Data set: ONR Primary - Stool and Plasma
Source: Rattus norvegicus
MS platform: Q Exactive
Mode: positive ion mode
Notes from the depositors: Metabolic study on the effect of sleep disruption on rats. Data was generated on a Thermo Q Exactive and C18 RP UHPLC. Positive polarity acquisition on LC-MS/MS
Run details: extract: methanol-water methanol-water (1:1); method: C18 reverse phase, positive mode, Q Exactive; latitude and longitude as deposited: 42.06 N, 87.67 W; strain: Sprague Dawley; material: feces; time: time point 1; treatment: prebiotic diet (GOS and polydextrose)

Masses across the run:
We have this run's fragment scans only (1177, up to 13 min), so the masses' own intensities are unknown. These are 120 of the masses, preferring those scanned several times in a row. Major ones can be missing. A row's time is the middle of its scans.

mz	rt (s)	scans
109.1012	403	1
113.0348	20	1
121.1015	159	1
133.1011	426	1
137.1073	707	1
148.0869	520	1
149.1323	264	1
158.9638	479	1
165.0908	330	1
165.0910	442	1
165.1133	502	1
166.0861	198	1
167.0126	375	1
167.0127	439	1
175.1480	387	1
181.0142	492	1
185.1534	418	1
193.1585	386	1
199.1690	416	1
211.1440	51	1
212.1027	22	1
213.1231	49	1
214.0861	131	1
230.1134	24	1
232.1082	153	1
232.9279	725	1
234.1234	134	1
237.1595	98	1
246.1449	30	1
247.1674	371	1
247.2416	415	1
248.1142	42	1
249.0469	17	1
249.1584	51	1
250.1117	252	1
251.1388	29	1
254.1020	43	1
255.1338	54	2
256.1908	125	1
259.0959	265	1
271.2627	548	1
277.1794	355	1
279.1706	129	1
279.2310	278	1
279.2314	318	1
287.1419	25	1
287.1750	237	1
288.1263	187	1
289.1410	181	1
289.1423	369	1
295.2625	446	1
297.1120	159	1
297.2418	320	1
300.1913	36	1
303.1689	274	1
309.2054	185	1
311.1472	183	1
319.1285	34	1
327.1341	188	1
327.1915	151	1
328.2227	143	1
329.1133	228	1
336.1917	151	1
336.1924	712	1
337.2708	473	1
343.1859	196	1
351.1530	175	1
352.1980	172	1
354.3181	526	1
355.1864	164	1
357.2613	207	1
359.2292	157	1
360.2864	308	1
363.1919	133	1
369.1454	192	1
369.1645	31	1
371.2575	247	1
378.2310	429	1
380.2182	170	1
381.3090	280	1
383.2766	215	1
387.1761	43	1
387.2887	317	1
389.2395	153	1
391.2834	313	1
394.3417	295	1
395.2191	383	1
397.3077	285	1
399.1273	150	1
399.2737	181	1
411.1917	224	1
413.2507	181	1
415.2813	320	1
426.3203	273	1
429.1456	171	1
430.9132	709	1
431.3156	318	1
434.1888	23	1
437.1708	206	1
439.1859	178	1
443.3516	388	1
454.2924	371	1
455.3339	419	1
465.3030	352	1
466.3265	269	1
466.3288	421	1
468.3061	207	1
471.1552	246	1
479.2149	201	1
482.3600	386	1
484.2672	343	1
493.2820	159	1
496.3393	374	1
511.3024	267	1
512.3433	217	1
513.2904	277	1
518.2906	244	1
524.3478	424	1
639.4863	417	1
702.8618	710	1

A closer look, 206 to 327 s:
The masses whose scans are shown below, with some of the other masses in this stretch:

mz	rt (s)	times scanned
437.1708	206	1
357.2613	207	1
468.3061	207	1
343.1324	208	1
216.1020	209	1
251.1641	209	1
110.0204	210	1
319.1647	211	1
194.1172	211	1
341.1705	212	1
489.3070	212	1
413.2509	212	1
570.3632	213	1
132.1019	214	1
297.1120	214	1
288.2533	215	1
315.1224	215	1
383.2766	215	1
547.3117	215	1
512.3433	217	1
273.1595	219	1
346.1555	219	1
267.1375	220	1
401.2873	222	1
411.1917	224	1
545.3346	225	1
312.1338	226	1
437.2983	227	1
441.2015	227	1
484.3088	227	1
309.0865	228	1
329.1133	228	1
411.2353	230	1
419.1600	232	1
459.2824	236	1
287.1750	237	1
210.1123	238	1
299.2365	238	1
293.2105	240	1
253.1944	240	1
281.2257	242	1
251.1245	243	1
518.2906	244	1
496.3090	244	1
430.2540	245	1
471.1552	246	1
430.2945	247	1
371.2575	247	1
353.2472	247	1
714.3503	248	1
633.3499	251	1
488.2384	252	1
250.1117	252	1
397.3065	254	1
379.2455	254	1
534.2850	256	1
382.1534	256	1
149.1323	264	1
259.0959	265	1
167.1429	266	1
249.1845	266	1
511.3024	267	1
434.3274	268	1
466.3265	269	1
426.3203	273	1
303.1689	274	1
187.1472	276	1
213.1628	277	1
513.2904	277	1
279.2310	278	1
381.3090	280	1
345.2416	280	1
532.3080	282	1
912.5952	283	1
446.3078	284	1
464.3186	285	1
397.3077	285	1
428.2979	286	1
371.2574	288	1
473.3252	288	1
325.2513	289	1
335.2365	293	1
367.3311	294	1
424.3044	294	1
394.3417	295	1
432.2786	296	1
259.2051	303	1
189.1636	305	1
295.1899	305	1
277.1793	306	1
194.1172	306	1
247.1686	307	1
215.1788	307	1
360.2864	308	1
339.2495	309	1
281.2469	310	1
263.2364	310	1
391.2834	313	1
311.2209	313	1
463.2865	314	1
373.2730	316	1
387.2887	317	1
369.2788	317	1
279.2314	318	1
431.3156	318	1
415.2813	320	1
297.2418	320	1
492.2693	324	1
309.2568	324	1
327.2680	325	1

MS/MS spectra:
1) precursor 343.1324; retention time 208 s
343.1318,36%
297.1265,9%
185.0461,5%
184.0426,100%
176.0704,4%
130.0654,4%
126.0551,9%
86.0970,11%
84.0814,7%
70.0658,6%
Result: Ion formula probably C15H23N2O5S+.
Assigned peaks: 343.1318 = C15H23N2O5S+ precursor; 297.1265 = C14H21N2O3S+ loss of CH2O2; 184.0426 = C8H10NO2S+; 176.0704 = C10H10NO2+; 130.0654 = C9H8N+; 126.0551 = C6H8NO2+; 86.0970 = C5H12N+; 84.0814 = C5H10N+; 70.0658 = C4H8N+

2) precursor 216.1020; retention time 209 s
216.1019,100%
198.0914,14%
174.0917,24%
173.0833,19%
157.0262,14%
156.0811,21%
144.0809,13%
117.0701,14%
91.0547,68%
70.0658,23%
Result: The ion is C13H14NO2+.
Assigned peaks: 216.1019 = C13H14NO2+ precursor; 198.0914 = C13H12NO+ loss of H2O; 174.0917 = C11H12NO+ loss of C2H2O; 173.0833 = C11H11NO+•; 156.0811 = C11H10N+ loss of C2H4O2; 144.0809 = C10H10N+ loss of C3H4O2; 117.0701 = C9H9+ loss of C4H5NO2; 91.0547 = C7H7+; 70.0658 = C4H8N+

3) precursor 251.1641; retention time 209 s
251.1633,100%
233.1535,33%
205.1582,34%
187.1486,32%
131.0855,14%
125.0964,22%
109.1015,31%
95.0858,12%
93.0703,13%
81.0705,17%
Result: Precursor loses H2O to 233.1535, CH2O2 to 205.1582, CH2O2 + H2O to 187.1486. Low-mass fragments fit 131.0855 C10H11+, 125.0964 C8H13O+, 109.1015 C8H13+, 95.0858 C7H11+, 93.0703 C7H9+, 81.0705 C6H9+.

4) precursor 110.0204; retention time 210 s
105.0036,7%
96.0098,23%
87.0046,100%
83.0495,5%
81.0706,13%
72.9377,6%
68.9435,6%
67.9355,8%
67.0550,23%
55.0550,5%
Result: Reads as inorganic or metal-containing ion. This scan alone may not settle the call.

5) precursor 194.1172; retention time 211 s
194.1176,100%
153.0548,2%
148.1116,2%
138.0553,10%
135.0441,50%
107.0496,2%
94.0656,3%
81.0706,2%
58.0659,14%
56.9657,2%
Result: [M]+ of C11H16NO2; best candidate, uncertain: (4-carboxyphenyl)methyl-trimethylazanium, C[N+](C)(C)Cc1ccc(C(=O)O)cc1.
Structure candidates for C11H16NO2 [M]+, most likely first: 55% (4-carboxyphenyl)methyl-trimethylazanium, C[N+](C)(C)Cc1ccc(C(=O)O)cc1; 6% (3-carboxyphenyl)methyl-trimethylazanium, C[N+](C)(C)Cc1cccc(C(=O)O)c1; 39% not listed
Assigned peaks: 194.1176 = C11H16NO2+ precursor; 138.0553 = C7H8NO2+ loss of C4H8; 135.0441 = C8H7O2+ loss of C3H9N; 107.0496 = C7H7O+ loss of C4H9NO; 94.0656 = C6H8N+; 81.0706 = C6H9+; 58.0659 = C3H8N+

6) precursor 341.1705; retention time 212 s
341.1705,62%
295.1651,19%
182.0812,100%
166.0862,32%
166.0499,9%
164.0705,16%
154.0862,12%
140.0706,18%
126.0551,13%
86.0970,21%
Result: The ion is C16H25N2O6+.
Assigned peaks: 341.1705 = C16H25N2O6+ precursor; 295.1651 = C15H23N2O4+ loss of CH2O2; 182.0812 = C9H12NO3+; 166.0862 = C9H12NO2+; 166.0499 = C8H8NO3+; 164.0705 = C9H10NO2+; 154.0862 = C8H12NO2+; 140.0706 = C7H10NO2+; 126.0551 = C6H8NO2+; 86.0970 = C5H12N+

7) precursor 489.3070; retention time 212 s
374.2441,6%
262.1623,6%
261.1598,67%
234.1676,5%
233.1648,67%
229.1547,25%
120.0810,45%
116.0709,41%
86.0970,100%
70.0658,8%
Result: Likely formula C26H40N4O5 ([M+H]+, ion C26H41N4O5+).
Structure candidates for C26H40N4O5 [M+H]+, most likely first: 9% CCC(C)C(N)C(=O)NC(Cc1ccccc1)C(=O)NC(C(=O)N1CCCC1C(=O)O)C(C)CC (in silico); 3% CCC(C)C(N)C(=O)NC(Cc1ccccc1)C(=O)NC(CC(C)C)C(=O)N1CCCC1C(=O)O (in silico); 3% CCC(C)C(NC(=O)C(Cc1ccccc1)NC(=O)C(N)CC(C)C)C(=O)N1CCCC1C(=O)O (in silico); 85% not listed
Assigned peaks: 374.2441 = C21H32N3O3+; 261.1598 = C15H21N2O2+; 233.1648 = C14H21N2O+; 229.1547 = C11H21N2O3+; 120.0810 = C8H10N+; 116.0709 = C5H10NO2+; 86.0970 = C5H12N+; 70.0658 = C4H8N+

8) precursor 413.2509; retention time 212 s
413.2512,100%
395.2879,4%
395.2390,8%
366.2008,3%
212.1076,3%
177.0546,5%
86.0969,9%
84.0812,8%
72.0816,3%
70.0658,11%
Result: Low-mass fragments fit 86.0969 C5H12N+, 84.0812 C5H10N+, 72.0816 C4H10N+, 70.0658 C4H8N+.

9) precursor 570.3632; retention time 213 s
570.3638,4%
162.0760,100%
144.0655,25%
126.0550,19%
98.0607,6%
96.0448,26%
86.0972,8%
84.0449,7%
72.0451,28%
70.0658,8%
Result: Likely formula C30H51NO9 ([M+H]+, ion C30H52NO9+).
Assigned peaks: 570.3638 = C30H52NO9+ precursor; 162.0760 = C6H12NO4+; 144.0655 = C6H10NO3+; 126.0550 = C6H8NO2+; 98.0607 = C5H8NO+; 96.0448 = C5H6NO+; 86.0972 = C5H12N+; 84.0449 = C4H6NO+; 72.0451 = C3H6NO+; 70.0658 = C4H8N+

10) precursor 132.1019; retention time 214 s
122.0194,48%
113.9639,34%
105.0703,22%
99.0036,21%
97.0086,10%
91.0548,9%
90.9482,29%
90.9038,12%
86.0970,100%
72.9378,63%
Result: Tentatively Leucine, CC(C)CC(N)C(=O)O or a related isomer (C6H13NO2, [M+H]+). Much of the strong signal is not assigned to this ion.

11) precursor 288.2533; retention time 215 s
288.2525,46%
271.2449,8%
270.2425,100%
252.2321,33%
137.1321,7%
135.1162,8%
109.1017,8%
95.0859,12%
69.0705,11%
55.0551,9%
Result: Likely formula C16H33NO3 ([M+H]+, ion C16H34NO3+).
Assigned peaks: 288.2525 = C16H34NO3+ precursor; 270.2425 = C16H32NO2+ loss of H2O; 252.2321 = C16H30NO+ loss of 2 H2O; 137.1321 = C10H17+; 135.1162 = C10H15+; 109.1017 = C8H13+; 95.0859 = C7H11+; 69.0705 = C5H9+; 55.0551 = C4H7+

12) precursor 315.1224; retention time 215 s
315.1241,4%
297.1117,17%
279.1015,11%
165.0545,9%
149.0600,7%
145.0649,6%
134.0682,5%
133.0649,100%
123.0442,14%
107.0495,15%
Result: Likely formula C18H18O5 ([M+H]+, ion C18H19O5+).
Structure candidates for C18H18O5 [M+H]+, most likely first: 26% 5-Hydroxyenterolactone, O=C1OCC(Cc2cccc(O)c2)C1Cc1cc(O)cc(O)c1; 10% 4'-Hydroxyenterolactone, O=C1OCC(Cc2ccc(O)c(O)c2)C1Cc1cccc(O)c1; 8% 4-Hydroxyenterolactone, O=C1OCC(Cc2cccc(O)c2)C1Cc1ccc(O)c(O)c1; 4% 6'-Hydroxyenterolactone, O=C1OCC(Cc2cc(O)ccc2O)C1Cc1cccc(O)c1; 4% 6-Hydroxyenterolactone, O=C1OCC(Cc2cccc(O)c2)C1Cc1cc(O)ccc1O; 48% not listed
Assigned peaks: 315.1241 = C18H19O5+ precursor; 297.1117 = C18H17O4+ loss of H2O; 279.1015 = C18H15O3+ loss of 2 H2O; 165.0545 = C9H9O3+; 149.0600 = C9H9O2+; 145.0649 = C10H9O+; 133.0649 = C9H9O+; 123.0442 = C7H7O2+; 107.0495 = C7H7O+

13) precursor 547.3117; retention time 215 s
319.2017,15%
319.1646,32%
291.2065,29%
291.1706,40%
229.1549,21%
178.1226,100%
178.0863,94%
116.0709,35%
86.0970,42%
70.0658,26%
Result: Likely formula C28H42N4O7 ([M+H]+, ion C28H43N4O7+).
Assigned peaks: 319.2017 = C18H27N2O3+; 319.1646 = C17H23N2O4+; 291.2065 = C17H27N2O2+; 291.1706 = C16H23N2O3+; 229.1549 = C11H21N2O3+; 178.1226 = C11H16NO+; 178.0863 = C10H12NO2+; 116.0709 = C5H10NO2+; 86.0970 = C5H12N+; 70.0658 = C4H8N+

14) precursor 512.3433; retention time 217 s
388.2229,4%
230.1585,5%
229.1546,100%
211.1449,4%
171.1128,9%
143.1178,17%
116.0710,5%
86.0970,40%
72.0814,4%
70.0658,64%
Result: Likely formula C25H45N5O6 ([M+H]+, ion C25H46N5O6+).
Assigned peaks: 229.1546 = C11H21N2O3+; 171.1128 = C8H15N2O2+; 143.1178 = C7H15N2O+; 116.0710 = C5H10NO2+; 86.0970 = C5H12N+; 70.0658 = C4H8N+

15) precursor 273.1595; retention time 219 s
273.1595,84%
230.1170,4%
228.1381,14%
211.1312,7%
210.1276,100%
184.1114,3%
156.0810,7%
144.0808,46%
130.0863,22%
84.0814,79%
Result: Likely formula C16H20N2O2 ([M+H]+, ion C16H21N2O2+). Likely class: Carboxylic acids and derivatives.
Assigned peaks: 273.1595 = C16H21N2O2+ precursor; 228.1381 = C15H18NO+ loss of CH3NO; 210.1276 = C15H16N+ loss of CH5NO2; 156.0810 = C11H10N+; 144.0808 = C10H10N+; 130.0863 = C6H12NO2+; 84.0814 = C5H10N+

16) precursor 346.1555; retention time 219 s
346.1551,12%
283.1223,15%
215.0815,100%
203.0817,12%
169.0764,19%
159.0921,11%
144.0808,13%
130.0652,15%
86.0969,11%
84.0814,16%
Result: [M+H]+ of C21H19N3O2; best candidate, uncertain: O=C(O)C1Cc2c([nH]c3ccccc23)C(Cc2c[nH]c3ccccc23)N1.
Structure candidates for C21H19N3O2 [M+H]+, most likely first: 58% O=C(O)C1Cc2c([nH]c3ccccc23)C(Cc2c[nH]c3ccccc23)N1; 4% O=C(O)C1Cc2c([nH]c3ccccc23)C(Cc2cc3ccccc3[nH]2)N1; 38% not listed
Assigned peaks: 346.1551 = C21H20N3O2+ precursor; 283.1223 = C20H15N2+ loss of CH5NO2; 215.0815 = C12H11N2O2+; 203.0817 = C11H11N2O2+; 169.0764 = C11H9N2+; 159.0921 = C10H11N2+; 144.0808 = C10H10N+; 130.0652 = C9H8N+; 86.0969 = C5H12N+; 84.0814 = C5H10N+

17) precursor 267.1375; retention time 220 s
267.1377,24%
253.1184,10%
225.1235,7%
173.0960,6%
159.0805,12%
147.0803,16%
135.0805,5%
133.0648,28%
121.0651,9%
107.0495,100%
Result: The ion is C18H19O2+.
Assigned peaks: 267.1377 = C18H19O2+ precursor; 173.0960 = C12H13O+ loss of C6H6O; 159.0805 = C11H11O+; 147.0803 = C10H11O+; 135.0805 = C9H11O+; 133.0648 = C9H9O+; 121.0651 = C8H9O+; 107.0495 = C7H7O+

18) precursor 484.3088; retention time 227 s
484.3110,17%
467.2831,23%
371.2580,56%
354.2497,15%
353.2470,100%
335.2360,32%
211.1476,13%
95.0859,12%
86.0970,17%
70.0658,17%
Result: Precursor loses NH3 to 467.2831. Candidate ion formulas, none certain: C26H46NO5S+ 0.90. Under C26H46NO5S+: peaks explained: 467.2831 C26H43O5S+, 371.2580 C24H35O3+, 353.2470 C24H33O2+, 335.2360 C24H31O+, 211.1476 C16H19+, 95.0859 C7H11+.

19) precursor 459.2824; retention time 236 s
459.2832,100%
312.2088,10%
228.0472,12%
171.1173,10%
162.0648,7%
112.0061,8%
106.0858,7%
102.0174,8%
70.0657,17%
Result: Ion formula probably C24H40N2NaO5+. This ion alone may not settle the call.
Assigned peaks: 459.2832 = C24H40N2NaO5+ precursor; 312.2088 = C21H28O2+•; 171.1173 = C13H15+; 106.0858 = C4H12NO2+; 70.0657 = C4H8N+

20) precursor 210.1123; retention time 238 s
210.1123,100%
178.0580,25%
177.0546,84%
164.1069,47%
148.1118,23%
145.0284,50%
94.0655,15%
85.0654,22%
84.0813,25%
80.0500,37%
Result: Likely formula C11H15NO3 ([M+H]+, ion C11H16NO3+).
Assigned peaks: 210.1123 = C11H16NO3+ precursor; 164.1069 = C10H14NO+ loss of CH2O2; 148.1118 = C10H14N+ loss of CH2O3; 94.0655 = C6H8N+; 85.0654 = C5H9O+; 84.0813 = C5H10N+; 80.0500 = C5H6N+

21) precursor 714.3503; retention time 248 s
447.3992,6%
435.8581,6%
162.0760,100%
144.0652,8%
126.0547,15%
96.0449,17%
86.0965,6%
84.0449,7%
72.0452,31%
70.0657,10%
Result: Low-mass fragments fit 144.0652 C6H10NO3+, 96.0449 C5H6NO+, 86.0965 C5H12N+, 84.0449 C4H6NO+, 72.0452 C3H6NO+, 70.0657 C4H8N+. Candidate ion formulas, none certain: C35H56NO12S+ 0.17.

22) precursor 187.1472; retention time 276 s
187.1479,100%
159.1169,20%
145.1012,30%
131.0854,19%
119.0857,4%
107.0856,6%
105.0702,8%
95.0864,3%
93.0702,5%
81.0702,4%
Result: The ion is C14H19+.
Assigned peaks: 187.1479 = C14H19+ precursor; 159.1169 = C12H15+ loss of C2H4; 145.1012 = C11H13+ loss of C3H6; 131.0854 = C10H11+ loss of C4H8; 119.0857 = C9H11+ loss of C5H8; 107.0856 = C8H11+ loss of C6H8; 105.0702 = C8H9+ loss of C6H10; 95.0864 = C7H11+ loss of C7H8; 93.0702 = C7H9+ loss of C7H10; 81.0702 = C6H9+

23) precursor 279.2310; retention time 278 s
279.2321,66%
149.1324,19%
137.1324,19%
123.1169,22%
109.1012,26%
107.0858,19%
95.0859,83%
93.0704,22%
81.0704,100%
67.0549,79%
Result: Formula only (level 4): ion C18H31O2+; adduct uncertain.
Assigned peaks: 279.2321 = C18H31O2+ precursor; 149.1324 = C11H17+; 137.1324 = C10H17+; 123.1169 = C9H15+; 109.1012 = C8H13+; 107.0858 = C8H11+; 95.0859 = C7H11+; 93.0704 = C7H9+; 81.0704 = C6H9+; 67.0549 = C5H7+

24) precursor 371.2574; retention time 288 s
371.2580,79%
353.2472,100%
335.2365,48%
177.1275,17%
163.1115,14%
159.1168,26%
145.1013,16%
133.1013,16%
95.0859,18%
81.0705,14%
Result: The ion is C24H35O3+. Likely class: Steroids and steroid derivatives.
Assigned peaks: 371.2580 = C24H35O3+ precursor; 353.2472 = C24H33O2+ loss of H2O; 335.2365 = C24H31O+ loss of 2 H2O; 177.1275 = C12H17O+; 163.1115 = C11H15O+; 159.1168 = C12H15+; 145.1013 = C11H13+; 133.1013 = C10H13+; 95.0859 = C7H11+; 81.0705 = C6H9+

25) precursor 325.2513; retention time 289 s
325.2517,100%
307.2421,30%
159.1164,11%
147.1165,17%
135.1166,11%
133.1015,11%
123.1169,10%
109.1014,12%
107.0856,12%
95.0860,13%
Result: Ion formula probably C23H33O+.
Assigned peaks: 325.2517 = C23H33O+ precursor; 307.2421 = C23H31+ loss of H2O; 159.1164 = C12H15+; 147.1165 = C11H15+; 135.1166 = C10H15+; 133.1015 = C10H13+; 123.1169 = C9H15+; 109.1014 = C8H13+; 107.0856 = C8H11+; 95.0860 = C7H11+

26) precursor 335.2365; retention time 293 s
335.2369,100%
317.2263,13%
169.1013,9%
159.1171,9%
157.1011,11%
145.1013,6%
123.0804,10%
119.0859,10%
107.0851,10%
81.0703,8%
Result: Ion formula probably C24H31O+. Possibly formed in the source.
Assigned peaks: 335.2369 = C24H31O+ precursor; 317.2263 = C24H29+ loss of H2O; 169.1013 = C13H13+; 159.1171 = C12H15+; 157.1011 = C12H13+; 145.1013 = C11H13+; 123.0804 = C8H11O+; 119.0859 = C9H11+; 107.0851 = C8H11+; 81.0703 = C6H9+

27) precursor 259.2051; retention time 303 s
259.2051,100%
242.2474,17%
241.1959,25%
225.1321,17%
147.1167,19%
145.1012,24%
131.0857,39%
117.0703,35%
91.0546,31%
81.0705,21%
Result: The ion is C18H27O+.
Assigned peaks: 259.2051 = C18H27O+ precursor; 241.1959 = C18H25+ loss of H2O; 147.1167 = C11H15+; 145.1012 = C11H13+; 131.0857 = C10H11+; 117.0703 = C9H9+; 91.0546 = C7H7+; 81.0705 = C6H9+

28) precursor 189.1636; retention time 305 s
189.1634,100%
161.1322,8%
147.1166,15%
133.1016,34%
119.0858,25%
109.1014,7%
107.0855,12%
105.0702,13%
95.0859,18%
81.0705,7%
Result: The ion is C14H21+.
Assigned peaks: 189.1634 = C14H21+ precursor; 161.1322 = C12H17+ loss of C2H4; 147.1166 = C11H15+ loss of C3H6; 133.1016 = C10H13+ loss of C4H8; 119.0858 = C9H11+ loss of C5H10; 109.1014 = C8H13+ loss of C6H8; 107.0855 = C8H11+ loss of C6H10; 105.0702 = C8H9+ loss of C6H12; 95.0859 = C7H11+ loss of C7H10; 81.0705 = C6H9+

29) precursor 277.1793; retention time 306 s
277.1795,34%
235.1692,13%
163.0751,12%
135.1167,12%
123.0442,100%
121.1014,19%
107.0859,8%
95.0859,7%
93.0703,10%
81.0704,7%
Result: The ion is C17H25O3+.
Assigned peaks: 277.1795 = C17H25O3+ precursor; 235.1692 = C15H23O2+ loss of C2H2O; 163.0751 = C10H11O2+; 135.1167 = C10H15+; 123.0442 = C7H7O2+; 121.1014 = C9H13+; 107.0859 = C8H11+; 95.0859 = C7H11+; 93.0703 = C7H9+; 81.0704 = C6H9+

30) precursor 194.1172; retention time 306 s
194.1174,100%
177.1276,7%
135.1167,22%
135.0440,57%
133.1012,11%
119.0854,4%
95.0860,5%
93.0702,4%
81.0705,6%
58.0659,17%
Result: The ion is C11H16NO2+.
Assigned peaks: 194.1174 = C11H16NO2+ precursor; 135.1167 = C10H15+ loss of CHNO2; 135.0440 = C8H7O2+ loss of C3H9N; 133.1012 = C10H13+ loss of CH3NO2; 119.0854 = C9H11+ loss of C2H5NO2; 95.0860 = C7H11+ loss of C4H5NO2; 93.0702 = C7H9+; 81.0705 = C6H9+; 58.0659 = C3H8N+

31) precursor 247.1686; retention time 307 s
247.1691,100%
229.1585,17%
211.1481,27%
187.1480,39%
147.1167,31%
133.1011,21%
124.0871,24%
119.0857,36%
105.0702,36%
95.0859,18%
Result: The ion is C16H23O2+.
Assigned peaks: 247.1691 = C16H23O2+ precursor; 229.1585 = C16H21O+ loss of H2O; 211.1481 = C16H19+ loss of 2 H2O; 187.1480 = C14H19+ loss of C2H4O2; 147.1167 = C11H15+; 133.1011 = C10H13+; 119.0857 = C9H11+; 105.0702 = C8H9+; 95.0859 = C7H11+

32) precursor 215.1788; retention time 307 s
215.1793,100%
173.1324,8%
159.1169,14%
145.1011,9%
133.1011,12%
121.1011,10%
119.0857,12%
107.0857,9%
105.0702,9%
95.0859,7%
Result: The ion is C16H23+.
Assigned peaks: 215.1793 = C16H23+ precursor; 173.1324 = C13H17+ loss of C3H6; 159.1169 = C12H15+ loss of C4H8; 145.1011 = C11H13+ loss of C5H10; 133.1011 = C10H13+ loss of C6H10; 121.1011 = C9H13+ loss of C7H10; 119.0857 = C9H11+ loss of C7H12; 107.0857 = C8H11+; 105.0702 = C8H9+; 95.0859 = C7H11+

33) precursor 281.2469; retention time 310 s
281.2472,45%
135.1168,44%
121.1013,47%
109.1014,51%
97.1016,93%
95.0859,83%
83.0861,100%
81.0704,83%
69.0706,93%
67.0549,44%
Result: The ion is C18H33O2+. Likely class: Fatty Acyls.
Assigned peaks: 281.2472 = C18H33O2+ precursor; 135.1168 = C10H15+; 121.1013 = C9H13+; 109.1014 = C8H13+; 97.1016 = C7H13+; 95.0859 = C7H11+; 83.0861 = C6H11+; 81.0704 = C6H9+; 69.0706 = C5H9+; 67.0549 = C5H7+

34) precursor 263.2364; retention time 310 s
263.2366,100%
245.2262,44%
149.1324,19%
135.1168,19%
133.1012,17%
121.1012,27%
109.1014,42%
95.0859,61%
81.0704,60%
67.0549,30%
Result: The ion is C18H31O+. Likely class: Fatty Acyls.
Assigned peaks: 263.2366 = C18H31O+ precursor; 245.2262 = C18H29+ loss of H2O; 149.1324 = C11H17+; 135.1168 = C10H15+; 133.1012 = C10H13+; 121.1012 = C9H13+; 109.1014 = C8H13+; 95.0859 = C7H11+; 81.0704 = C6H9+; 67.0549 = C5H7+

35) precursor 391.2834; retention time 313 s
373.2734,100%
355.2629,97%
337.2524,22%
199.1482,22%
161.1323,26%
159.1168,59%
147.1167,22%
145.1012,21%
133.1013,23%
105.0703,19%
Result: Likely formula C24H38O4 ([M+H]+, ion C24H39O4+). Likely class: Steroids and steroid derivatives.
Structure candidates for C24H38O4 [M+H]+, most likely first: 9% CC(CCC(=O)O)C1CCC2C3CC(=O)C4CC(O)CCC4(C)C3CCC12C; 5% 3beta,7beta-Dihydroxychol-5-en-24-oic Acid, CC(CCC(=O)O)C1CCC2C3C(O)C=C4CC(O)CCC4(C)C3CCC12C; 86% not listed
Assigned peaks: 373.2734 = C24H37O3+ loss of H2O; 355.2629 = C24H35O2+ loss of 2 H2O; 337.2524 = C24H33O+ loss of 3 H2O; 199.1482 = C15H19+; 161.1323 = C12H17+; 159.1168 = C12H15+; 147.1167 = C11H15+; 145.1012 = C11H13+; 133.1013 = C10H13+; 105.0703 = C8H9+

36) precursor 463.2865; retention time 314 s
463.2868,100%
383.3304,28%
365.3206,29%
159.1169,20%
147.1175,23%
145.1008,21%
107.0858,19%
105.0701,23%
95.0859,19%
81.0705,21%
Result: Likely formula C27H46O6S ([M+H-2H2O]+, ion C27H43O4S+). Likely class: Steroids and steroid derivatives.
Assigned peaks: 463.2868 = C27H43O4S+ precursor; 383.3304 = C27H43O+ loss of SO3; 365.3206 = C27H41+ loss of H2O4S; 159.1169 = C12H15+; 147.1175 = C11H15+; 145.1008 = C11H13+; 107.0858 = C8H11+; 105.0701 = C8H9+; 95.0859 = C7H11+; 81.0705 = C6H9+

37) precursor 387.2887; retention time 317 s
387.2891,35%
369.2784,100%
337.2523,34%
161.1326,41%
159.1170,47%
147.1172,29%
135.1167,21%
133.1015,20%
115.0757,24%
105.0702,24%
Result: The ion is C25H39O3+.
Assigned peaks: 387.2891 = C25H39O3+ precursor; 369.2784 = C25H37O2+ loss of H2O; 337.2523 = C24H33O+; 161.1326 = C12H17+; 159.1170 = C12H15+; 147.1172 = C11H15+; 135.1167 = C10H15+; 133.1015 = C10H13+; 115.0757 = C6H11O2+; 105.0702 = C8H9+

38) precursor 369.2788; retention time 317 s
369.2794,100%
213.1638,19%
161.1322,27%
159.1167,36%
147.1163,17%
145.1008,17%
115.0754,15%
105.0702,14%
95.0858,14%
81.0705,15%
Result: The ion is C25H37O2+.
Assigned peaks: 369.2794 = C25H37O2+ precursor; 213.1638 = C16H21+; 161.1322 = C12H17+; 159.1167 = C12H15+; 147.1163 = C11H15+; 145.1008 = C11H13+; 115.0754 = C6H11O2+; 105.0702 = C8H9+; 95.0858 = C7H11+; 81.0705 = C6H9+

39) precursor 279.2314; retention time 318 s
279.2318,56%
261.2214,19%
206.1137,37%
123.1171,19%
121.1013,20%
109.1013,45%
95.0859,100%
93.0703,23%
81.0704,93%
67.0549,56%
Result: The ion is C18H31O2+.
Assigned peaks: 279.2318 = C18H31O2+ precursor; 261.2214 = C18H29O+ loss of H2O; 123.1171 = C9H15+; 121.1013 = C9H13+; 109.1013 = C8H13+; 95.0859 = C7H11+; 93.0703 = C7H9+; 81.0704 = C6H9+; 67.0549 = C5H7+

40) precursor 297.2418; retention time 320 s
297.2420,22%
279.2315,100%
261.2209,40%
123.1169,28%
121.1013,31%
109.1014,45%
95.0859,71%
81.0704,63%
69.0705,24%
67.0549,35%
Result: The ion is C18H33O3+.
Assigned peaks: 297.2420 = C18H33O3+ precursor; 279.2315 = C18H31O2+ loss of H2O; 261.2209 = C18H29O+ loss of 2 H2O; 123.1169 = C9H15+; 121.1013 = C9H13+; 109.1014 = C8H13+; 95.0859 = C7H11+; 81.0704 = C6H9+; 69.0705 = C5H9+; 67.0549 = C5H7+

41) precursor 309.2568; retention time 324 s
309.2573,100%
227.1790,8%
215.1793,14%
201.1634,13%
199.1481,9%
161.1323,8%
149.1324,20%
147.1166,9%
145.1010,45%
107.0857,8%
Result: The ion is C23H33+. Possibly formed in the source.
Assigned peaks: 309.2573 = C23H33+ precursor; 227.1790 = C17H23+ loss of C6H10; 215.1793 = C16H23+ loss of C7H10; 201.1634 = C15H21+; 199.1481 = C15H19+; 161.1323 = C12H17+; 149.1324 = C11H17+; 147.1166 = C11H15+; 145.1010 = C11H13+; 107.0857 = C8H11+

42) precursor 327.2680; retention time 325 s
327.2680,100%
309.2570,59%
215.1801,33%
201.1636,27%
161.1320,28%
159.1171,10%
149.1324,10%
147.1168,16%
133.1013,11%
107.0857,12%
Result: The ion is C23H35O+. Likely class: Steroids and steroid derivatives.
Structure candidates for C23H34O [M+H]+, most likely first: 7% C=C1C=CCC23CCC4C(CCC5CC(O)CCC54C)C2CCC13; 6% C#CC(C)C1CCC2C3CC=C4CC(O)CCC4(C)C3CCC12C; 3% CC1CC(O)CC2CCC3=C4CCC5CCCCC5C4=CCC3C12; 84% not listed
Assigned peaks: 327.2680 = C23H35O+ precursor; 309.2570 = C23H33+ loss of H2O; 215.1801 = C16H23+; 201.1636 = C15H21+; 161.1320 = C12H17+; 159.1171 = C12H15+; 149.1324 = C11H17+; 147.1168 = C11H15+; 133.1013 = C10H13+; 107.0857 = C8H11+

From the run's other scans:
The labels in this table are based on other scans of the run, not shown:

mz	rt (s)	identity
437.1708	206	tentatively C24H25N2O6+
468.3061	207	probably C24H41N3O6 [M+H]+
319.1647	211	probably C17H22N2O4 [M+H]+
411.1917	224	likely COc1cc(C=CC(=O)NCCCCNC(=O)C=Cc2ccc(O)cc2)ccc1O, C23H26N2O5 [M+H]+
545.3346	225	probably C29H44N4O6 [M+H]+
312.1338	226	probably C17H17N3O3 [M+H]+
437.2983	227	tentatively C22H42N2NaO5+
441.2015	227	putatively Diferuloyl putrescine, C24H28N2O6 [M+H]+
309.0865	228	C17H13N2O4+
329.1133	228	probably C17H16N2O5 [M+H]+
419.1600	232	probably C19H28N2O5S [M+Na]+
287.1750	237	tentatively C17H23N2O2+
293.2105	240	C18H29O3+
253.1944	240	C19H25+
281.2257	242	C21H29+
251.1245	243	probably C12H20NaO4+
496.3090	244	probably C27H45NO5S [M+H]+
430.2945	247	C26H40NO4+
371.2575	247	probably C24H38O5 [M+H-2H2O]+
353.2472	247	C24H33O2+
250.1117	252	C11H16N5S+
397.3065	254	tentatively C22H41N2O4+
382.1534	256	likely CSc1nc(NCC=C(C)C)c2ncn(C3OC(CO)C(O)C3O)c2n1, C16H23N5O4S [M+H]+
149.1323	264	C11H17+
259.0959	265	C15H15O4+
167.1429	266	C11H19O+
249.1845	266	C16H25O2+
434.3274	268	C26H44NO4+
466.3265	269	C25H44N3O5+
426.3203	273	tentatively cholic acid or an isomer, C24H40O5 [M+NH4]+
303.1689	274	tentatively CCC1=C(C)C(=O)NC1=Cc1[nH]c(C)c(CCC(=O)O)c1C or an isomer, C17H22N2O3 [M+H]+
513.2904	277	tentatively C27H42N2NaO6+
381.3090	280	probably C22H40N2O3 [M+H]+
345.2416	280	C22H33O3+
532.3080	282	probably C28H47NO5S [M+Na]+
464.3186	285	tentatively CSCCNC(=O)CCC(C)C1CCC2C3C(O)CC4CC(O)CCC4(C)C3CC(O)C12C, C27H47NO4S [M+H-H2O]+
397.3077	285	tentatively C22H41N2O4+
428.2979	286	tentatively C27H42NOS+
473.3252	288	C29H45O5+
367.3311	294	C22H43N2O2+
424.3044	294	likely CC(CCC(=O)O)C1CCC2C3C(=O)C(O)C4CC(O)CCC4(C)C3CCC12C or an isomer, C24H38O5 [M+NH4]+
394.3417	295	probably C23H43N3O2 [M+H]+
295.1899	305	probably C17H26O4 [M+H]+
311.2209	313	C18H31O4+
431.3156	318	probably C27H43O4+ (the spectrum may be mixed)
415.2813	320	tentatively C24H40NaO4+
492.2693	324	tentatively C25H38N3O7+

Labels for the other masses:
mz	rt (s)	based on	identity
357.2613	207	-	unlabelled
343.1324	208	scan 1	tentatively C15H23N2O5S+
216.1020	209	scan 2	C13H14NO2+
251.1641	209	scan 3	unlabelled
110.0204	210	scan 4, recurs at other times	probably an inorganic or metal-containing ion (perhaps background, or a peak's tail)
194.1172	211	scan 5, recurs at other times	tentatively (4-carboxyphenyl)methyl-trimethylazanium, C11H16NO2 [M]+, usually a lab contaminant (perhaps background, or a peak's tail)
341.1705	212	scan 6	C16H25N2O6+
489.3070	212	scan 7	probably C26H40N4O5 [M+H]+
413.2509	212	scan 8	unlabelled
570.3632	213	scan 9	probably C30H51NO9 [M+H]+
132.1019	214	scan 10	tentatively Leucine or an isomer, C6H13NO2 [M+H]+ (the spectrum may be mixed)
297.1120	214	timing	probably [M+H-H2O]+ of the molecule that gives 315.1224 (C18H18O5)
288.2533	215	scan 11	probably C16H33NO3 [M+H]+
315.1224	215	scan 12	probably C18H18O5 [M+H]+
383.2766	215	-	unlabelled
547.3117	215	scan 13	probably C28H42N4O7 [M+H]+
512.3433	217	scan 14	probably C25H45N5O6 [M+H]+
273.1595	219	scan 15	probably C16H20N2O2 [M+H]+
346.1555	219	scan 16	tentatively O=C(O)C1Cc2c([nH]c3ccccc23)C(Cc2c[nH]c3ccccc23)N1, C21H19N3O2 [M+H]+
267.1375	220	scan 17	C18H19O2+
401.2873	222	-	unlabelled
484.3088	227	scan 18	unlabelled
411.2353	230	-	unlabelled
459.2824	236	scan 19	tentatively C24H40N2NaO5+
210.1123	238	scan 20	probably C11H15NO3 [M+H]+
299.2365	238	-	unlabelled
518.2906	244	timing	probably [M+Na]+ of the molecule that gives 496.3090 (C27H45NO5S)
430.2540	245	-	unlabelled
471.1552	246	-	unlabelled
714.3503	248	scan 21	unlabelled
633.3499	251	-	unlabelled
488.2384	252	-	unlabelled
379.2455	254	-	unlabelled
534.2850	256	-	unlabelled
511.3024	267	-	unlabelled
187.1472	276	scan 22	C14H19+
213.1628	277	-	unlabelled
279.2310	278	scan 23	C18H31O2+
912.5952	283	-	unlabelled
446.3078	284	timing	probably [M+H-2H2O]+ of the molecule that gives 464.3186 (C27H47NO4S)
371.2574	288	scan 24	C24H35O3+
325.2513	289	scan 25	tentatively C23H33O+
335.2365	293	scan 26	tentatively C24H31O+
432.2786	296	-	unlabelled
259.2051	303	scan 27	C18H27O+
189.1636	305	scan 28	C14H21+
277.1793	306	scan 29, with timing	probably [M+H-H2O]+ of the molecule that gives 295.1899 (C17H26O4)
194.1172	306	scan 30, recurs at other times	C11H16NO2+ (perhaps background, or a peak's tail)
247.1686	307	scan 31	C16H23O2+
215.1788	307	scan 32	C16H23+
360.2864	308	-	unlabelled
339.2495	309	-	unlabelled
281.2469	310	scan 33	C18H33O2+
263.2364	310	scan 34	C18H31O+
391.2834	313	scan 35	probably C24H38O4 [M+H]+
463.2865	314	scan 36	probably C27H46O6S [M+H-2H2O]+
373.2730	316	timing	probably [M+H-H2O]+ of the molecule that gives 391.2834 (C24H38O4)
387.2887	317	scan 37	C25H39O3+
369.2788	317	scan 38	C25H37O2+
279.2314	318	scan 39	C18H31O2+
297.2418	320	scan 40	C18H33O3+
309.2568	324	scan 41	probably C23H33+
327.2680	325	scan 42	C23H35O+

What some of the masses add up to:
- At 215 s, 2 masses probably come from one molecule, C18H18O5: 315.1224 [M+H]+ and 297.1120 [M+H-H2O]+.
- At 244 s, 2 masses probably come from one molecule, C27H45NO5S: 496.3090 [M+H]+ and 518.2906 [M+Na]+.
- At 285 s, 2 masses probably come from one molecule, tentatively CSCCNC(=O)CCC(C)C1CCC2C3C(O)CC4CC(O)CCC4(C)C3CC(O)C12C (C27H47NO4S): 464.3186 [M+H-H2O]+ and 446.3078 [M+H-2H2O]+.
- At 305 s, 2 masses probably come from one molecule, C17H26O4: 295.1899 [M+H]+ and 277.1793 [M+H-H2O]+.
- At 313 s, 2 masses probably come from one molecule, C24H38O4: 391.2834 [M+H]+ and 373.2730 [M+H-H2O]+.